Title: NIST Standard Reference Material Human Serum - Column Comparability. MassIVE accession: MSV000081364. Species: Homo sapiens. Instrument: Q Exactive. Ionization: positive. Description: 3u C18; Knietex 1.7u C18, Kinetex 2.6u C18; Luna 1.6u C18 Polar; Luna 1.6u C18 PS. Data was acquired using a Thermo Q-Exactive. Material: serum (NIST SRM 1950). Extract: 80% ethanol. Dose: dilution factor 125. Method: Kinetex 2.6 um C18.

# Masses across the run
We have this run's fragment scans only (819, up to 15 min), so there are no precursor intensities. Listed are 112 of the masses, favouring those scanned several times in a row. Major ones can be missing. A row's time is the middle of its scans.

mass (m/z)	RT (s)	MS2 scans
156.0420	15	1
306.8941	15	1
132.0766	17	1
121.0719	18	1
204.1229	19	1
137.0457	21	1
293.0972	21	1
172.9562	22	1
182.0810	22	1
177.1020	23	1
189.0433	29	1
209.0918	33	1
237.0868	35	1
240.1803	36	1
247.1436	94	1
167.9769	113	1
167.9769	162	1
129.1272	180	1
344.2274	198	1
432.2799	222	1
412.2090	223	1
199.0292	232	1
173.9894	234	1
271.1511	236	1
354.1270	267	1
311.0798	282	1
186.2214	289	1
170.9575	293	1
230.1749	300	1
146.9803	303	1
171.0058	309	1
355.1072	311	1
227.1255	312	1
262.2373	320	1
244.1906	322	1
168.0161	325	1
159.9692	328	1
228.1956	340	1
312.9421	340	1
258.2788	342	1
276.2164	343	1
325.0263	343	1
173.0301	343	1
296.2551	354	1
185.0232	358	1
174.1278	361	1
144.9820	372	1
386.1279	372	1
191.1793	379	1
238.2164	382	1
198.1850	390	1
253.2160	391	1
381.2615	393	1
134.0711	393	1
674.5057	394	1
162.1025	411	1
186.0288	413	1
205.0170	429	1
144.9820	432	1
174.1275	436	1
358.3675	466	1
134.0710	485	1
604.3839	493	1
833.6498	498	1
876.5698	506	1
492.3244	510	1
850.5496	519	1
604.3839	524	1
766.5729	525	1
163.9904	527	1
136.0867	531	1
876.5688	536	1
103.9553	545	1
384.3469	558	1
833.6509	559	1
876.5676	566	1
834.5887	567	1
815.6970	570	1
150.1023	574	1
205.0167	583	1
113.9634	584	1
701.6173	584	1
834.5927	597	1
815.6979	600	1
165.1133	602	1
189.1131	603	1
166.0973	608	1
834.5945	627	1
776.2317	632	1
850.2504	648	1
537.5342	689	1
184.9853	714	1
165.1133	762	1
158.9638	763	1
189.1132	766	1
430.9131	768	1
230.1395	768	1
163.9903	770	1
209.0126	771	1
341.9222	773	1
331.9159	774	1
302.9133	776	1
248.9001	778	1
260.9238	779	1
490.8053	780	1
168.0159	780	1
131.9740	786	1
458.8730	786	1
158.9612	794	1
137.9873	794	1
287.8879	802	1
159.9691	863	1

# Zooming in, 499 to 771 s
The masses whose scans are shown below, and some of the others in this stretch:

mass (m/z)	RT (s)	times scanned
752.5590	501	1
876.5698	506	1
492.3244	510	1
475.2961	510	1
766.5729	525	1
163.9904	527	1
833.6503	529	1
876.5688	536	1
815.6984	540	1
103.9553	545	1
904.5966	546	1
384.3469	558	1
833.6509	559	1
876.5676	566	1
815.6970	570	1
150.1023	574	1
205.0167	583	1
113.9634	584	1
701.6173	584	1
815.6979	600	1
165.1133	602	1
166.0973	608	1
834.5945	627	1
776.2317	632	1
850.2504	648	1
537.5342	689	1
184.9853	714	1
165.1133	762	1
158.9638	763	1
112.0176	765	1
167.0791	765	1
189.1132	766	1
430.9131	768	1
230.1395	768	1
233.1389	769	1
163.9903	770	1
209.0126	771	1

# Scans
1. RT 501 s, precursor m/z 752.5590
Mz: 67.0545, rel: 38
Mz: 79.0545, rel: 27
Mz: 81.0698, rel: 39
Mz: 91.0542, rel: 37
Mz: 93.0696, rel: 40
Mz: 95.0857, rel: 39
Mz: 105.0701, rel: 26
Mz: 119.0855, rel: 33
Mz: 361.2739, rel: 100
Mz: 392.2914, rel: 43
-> Level 3: C43H78NO7P | [M+H]+ | PE O-38:5 or isomer. Class: ether phosphatidylethanolamine.
Peak assignments: 91.0542 C7H7+; 93.0696 C7H9+; 95.0857 C7H11+; 105.0701 C8H9+; 119.0855 C9H11+; 361.2739 C23H37O3+; 392.2914 C20H43NO4P+

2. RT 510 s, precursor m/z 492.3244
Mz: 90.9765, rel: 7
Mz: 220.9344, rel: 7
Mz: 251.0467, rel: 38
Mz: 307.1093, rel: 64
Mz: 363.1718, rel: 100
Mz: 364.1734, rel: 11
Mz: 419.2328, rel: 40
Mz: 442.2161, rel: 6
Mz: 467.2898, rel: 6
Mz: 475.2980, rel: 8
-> [M+NH4]+ of C28H43O4P; a weak lead is bis(2,4-ditert-butylphenyl) hydrogen phosphate, CC(C)(C)c1ccc(OP(=O)(O)Oc2ccc(C(C)(C)C)cc2C(C)(C)C)c(C(C)(C)C)c1 or something close to it. Estimated probability 0.51. Class: Organic phosphoric acids and derivatives.
Ranked candidates for C28H43O4P [M+NH4]+: bis(2,4-ditert-butylphenyl) hydrogen phosphate, CC(C)(C)c1ccc(OP(=O)(O)Oc2ccc(C(C)(C)C)cc2C(C)(C)C)c(C(C)(C)C)c1: 38%; bis(2,6-ditert-butylphenyl) hydrogen phosphate, CC(C)(C)c1cccc(C(C)(C)C)c1OP(=O)(O)Oc1c(C(C)(C)C)cccc1C(C)(C)C: 4%; bis(3,5-ditert-butylphenyl) hydrogen phosphate, CC(C)(C)c1cc(OP(=O)(O)Oc2cc(C(C)(C)C)cc(C(C)(C)C)c2)cc(C(C)(C)C)c1: 3%; not listed: 55%
Peak assignments: 251.0467 C12H12O4P+; 307.1093 C16H20O4P+ loss of C12H27N; 363.1718 C20H28O4P+ loss of C8H19N; 419.2328 C24H36O4P+ loss of C4H11N; 475.2980 C28H44O4P+ loss of NH3

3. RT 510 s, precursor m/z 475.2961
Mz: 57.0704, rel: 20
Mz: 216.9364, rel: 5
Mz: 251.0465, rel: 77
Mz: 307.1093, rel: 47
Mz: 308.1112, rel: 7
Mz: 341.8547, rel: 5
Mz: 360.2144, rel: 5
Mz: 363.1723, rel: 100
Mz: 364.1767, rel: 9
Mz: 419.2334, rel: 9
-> Elutes with scan 2, and together they fit one molecule, C28H43O4P, as [M+NH4]+ there and [M+H]+ here. That would make the ion C28H44O4P+.
Ranked candidates for C28H43O4P [M+H]+: bis(2,4-ditert-butylphenyl) hydrogen phosphate, CC(C)(C)c1ccc(OP(=O)(O)Oc2ccc(C(C)(C)C)cc2C(C)(C)C)c(C(C)(C)C)c1: 35%; not listed: 65%
Peak assignments: 57.0704 C4H9+; 251.0465 C12H12O4P+; 307.1093 C16H20O4P+ loss of C12H24; 363.1723 C20H28O4P+ loss of C8H16; 419.2334 C24H36O4P+ loss of C4H8

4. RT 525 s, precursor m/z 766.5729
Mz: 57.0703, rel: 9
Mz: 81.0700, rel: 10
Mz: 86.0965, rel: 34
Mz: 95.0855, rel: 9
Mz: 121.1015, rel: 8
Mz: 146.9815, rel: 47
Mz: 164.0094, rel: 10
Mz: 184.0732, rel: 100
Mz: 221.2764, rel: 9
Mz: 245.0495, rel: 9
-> Best ion formula, uncertain: C44H81NO7P+. Estimated probability 0.79.
Peak assignments: 57.0703 C4H9+; 81.0700 C6H9+; 86.0965 C5H12N+; 95.0855 C7H11+; 121.1015 C9H13+; 184.0732 C5H15NO4P+

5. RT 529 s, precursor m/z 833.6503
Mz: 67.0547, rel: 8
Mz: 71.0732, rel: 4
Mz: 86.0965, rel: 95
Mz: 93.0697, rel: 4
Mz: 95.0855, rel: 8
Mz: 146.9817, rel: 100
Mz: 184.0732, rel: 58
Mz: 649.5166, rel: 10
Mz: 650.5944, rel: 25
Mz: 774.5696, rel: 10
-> C47H91N2NaO6P+; most likely C47H91N2O6P as [M+Na]+. No structure assigned. Estimated probability 0.93.
Peak assignments: 67.0547 C5H7+; 86.0965 C5H12N+; 93.0697 C7H9+; 95.0855 C7H11+; 146.9817 C2H5NaO4P+

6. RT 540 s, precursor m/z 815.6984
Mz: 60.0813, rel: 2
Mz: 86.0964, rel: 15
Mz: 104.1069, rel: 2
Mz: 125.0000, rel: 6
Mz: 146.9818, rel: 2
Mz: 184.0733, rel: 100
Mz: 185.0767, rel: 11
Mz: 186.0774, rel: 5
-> [M+H]+ of SM 42:1;O2, C47H95N2O6P. Estimated probability 0.94.
Peak assignments: 86.0964 C5H12N+; 125.0000 C2H6O4P+; 184.0733 C5H15NO4P+

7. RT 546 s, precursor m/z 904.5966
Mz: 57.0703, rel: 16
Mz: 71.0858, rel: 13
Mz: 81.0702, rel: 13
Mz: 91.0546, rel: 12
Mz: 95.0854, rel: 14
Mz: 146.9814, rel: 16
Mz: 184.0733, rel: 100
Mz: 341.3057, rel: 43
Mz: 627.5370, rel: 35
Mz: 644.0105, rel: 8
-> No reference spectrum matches. No confident formula.

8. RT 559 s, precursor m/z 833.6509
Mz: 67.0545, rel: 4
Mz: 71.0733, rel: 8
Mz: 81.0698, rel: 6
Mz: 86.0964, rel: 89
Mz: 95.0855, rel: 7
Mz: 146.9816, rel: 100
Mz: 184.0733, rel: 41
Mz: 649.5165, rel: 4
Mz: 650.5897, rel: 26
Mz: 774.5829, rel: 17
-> C47H91N2NaO6P+; most likely C47H91N2O6P as [M+Na]+. No structure assigned. Estimated probability 0.94.
Peak assignments: 81.0698 C6H9+; 86.0964 C5H12N+; 95.0855 C7H11+; 146.9816 C2H5NaO4P+

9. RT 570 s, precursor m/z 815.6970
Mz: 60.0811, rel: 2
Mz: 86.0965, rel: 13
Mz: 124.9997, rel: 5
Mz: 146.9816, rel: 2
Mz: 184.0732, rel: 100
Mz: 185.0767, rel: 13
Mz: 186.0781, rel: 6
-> [M+H]+ of SM 42:1;O2, C47H95N2O6P. Estimated probability 0.94.
Peak assignments: 86.0965 C5H12N+; 124.9997 C2H6O4P+; 184.0732 C5H15NO4P+

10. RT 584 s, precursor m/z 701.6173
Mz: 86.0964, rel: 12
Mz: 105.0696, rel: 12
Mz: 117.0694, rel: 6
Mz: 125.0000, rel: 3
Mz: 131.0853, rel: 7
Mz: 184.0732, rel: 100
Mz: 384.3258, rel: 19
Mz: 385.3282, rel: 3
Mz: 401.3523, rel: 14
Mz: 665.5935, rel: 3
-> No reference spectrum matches. No confident formula.

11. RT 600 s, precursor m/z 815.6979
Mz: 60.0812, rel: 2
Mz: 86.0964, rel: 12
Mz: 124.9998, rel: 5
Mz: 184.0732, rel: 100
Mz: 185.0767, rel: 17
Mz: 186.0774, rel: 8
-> SM 42:1;O2, C47H95N2O6P, [M+H]+; sphingomyelin by its class-specific fragments. Only the total of carbons and double bonds is known.
Peak assignments: 86.0964 C5H12N+; 124.9998 C2H6O4P+; 184.0732 C5H15NO4P+

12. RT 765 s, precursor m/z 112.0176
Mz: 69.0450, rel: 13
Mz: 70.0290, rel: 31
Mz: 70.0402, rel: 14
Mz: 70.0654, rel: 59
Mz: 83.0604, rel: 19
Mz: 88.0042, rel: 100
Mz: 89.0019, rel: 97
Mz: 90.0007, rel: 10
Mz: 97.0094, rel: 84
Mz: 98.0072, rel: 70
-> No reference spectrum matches. No confident formula.

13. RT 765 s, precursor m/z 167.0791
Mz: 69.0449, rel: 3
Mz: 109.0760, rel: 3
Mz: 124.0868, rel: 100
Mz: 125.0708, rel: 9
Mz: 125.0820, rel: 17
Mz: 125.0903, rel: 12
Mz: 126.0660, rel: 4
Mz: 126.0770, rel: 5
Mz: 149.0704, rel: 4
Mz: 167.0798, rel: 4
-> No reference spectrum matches. No confident formula.

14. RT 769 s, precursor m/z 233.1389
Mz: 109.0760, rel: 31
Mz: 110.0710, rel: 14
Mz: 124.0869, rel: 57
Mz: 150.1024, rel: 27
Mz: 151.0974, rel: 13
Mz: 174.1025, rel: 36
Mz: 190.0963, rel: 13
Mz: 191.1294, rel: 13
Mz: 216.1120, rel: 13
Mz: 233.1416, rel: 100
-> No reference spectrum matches. Tentative formulas, best first: C12H17N4O+, score 0.88. If right, neutral C12H16N4O, [M+H]+. If C12H17N4O+: fragment formulas: 216.1120 C12H14N3O+, 191.1294 C10H15N4+, 174.1025 C10H12N3+, 151.0974 C7H11N4+, 150.1024 C8H12N3+, 124.0869 C6H10N3+, 110.0710 C5H8N3+, 109.0760 C6H9N2+. Precursor loses NH3 to 216.1120, C2H2O to 191.1294.

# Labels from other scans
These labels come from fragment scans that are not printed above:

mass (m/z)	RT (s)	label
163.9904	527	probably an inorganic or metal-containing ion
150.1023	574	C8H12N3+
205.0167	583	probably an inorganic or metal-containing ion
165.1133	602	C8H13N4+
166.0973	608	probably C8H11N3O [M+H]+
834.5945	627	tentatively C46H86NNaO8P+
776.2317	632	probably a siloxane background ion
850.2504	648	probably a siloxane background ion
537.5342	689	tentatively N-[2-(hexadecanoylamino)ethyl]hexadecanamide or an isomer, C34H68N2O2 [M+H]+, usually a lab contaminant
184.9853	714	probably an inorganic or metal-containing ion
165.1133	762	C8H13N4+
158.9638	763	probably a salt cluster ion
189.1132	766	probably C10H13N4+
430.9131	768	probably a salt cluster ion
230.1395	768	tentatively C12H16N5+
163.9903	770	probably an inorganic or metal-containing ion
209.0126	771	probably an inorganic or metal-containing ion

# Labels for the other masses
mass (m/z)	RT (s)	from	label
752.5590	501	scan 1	tentatively PE O-38:5 or an isomer, C43H78NO7P [M+H]+
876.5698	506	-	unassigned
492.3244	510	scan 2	tentatively bis(2,4-ditert-butylphenyl) hydrogen phosphate or an isomer, C28H43O4P [M+NH4]+, usually a lab contaminant
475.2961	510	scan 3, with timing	probably [M+H]+ of the molecule that gives 492.3244 (C28H43O4P), usually a lab contaminant
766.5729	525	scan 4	tentatively C44H81NO7P+
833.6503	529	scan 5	probably C47H91N2O6P [M+Na]+
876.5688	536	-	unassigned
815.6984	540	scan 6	SM 42:1;O2, C47H95N2O6P [M+H]+
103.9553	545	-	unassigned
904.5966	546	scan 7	unassigned
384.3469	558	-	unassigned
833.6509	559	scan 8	probably C47H91N2O6P [M+Na]+
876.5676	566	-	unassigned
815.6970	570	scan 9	SM 42:1;O2, C47H95N2O6P [M+H]+
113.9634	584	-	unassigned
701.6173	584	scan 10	unassigned
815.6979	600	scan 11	SM 42:1;O2, C47H95N2O6P [M+H]+
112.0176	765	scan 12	unassigned
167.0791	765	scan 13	unassigned
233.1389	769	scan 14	unassigned

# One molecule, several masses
- At 510 s, 2 masses probably come from one molecule, tentatively bis(2,4-ditert-butylphenyl) hydrogen phosphate or an isomer (C28H43O4P), usually a lab contaminant: 492.3244 [M+NH4]+ and 475.2961 [M+H]+.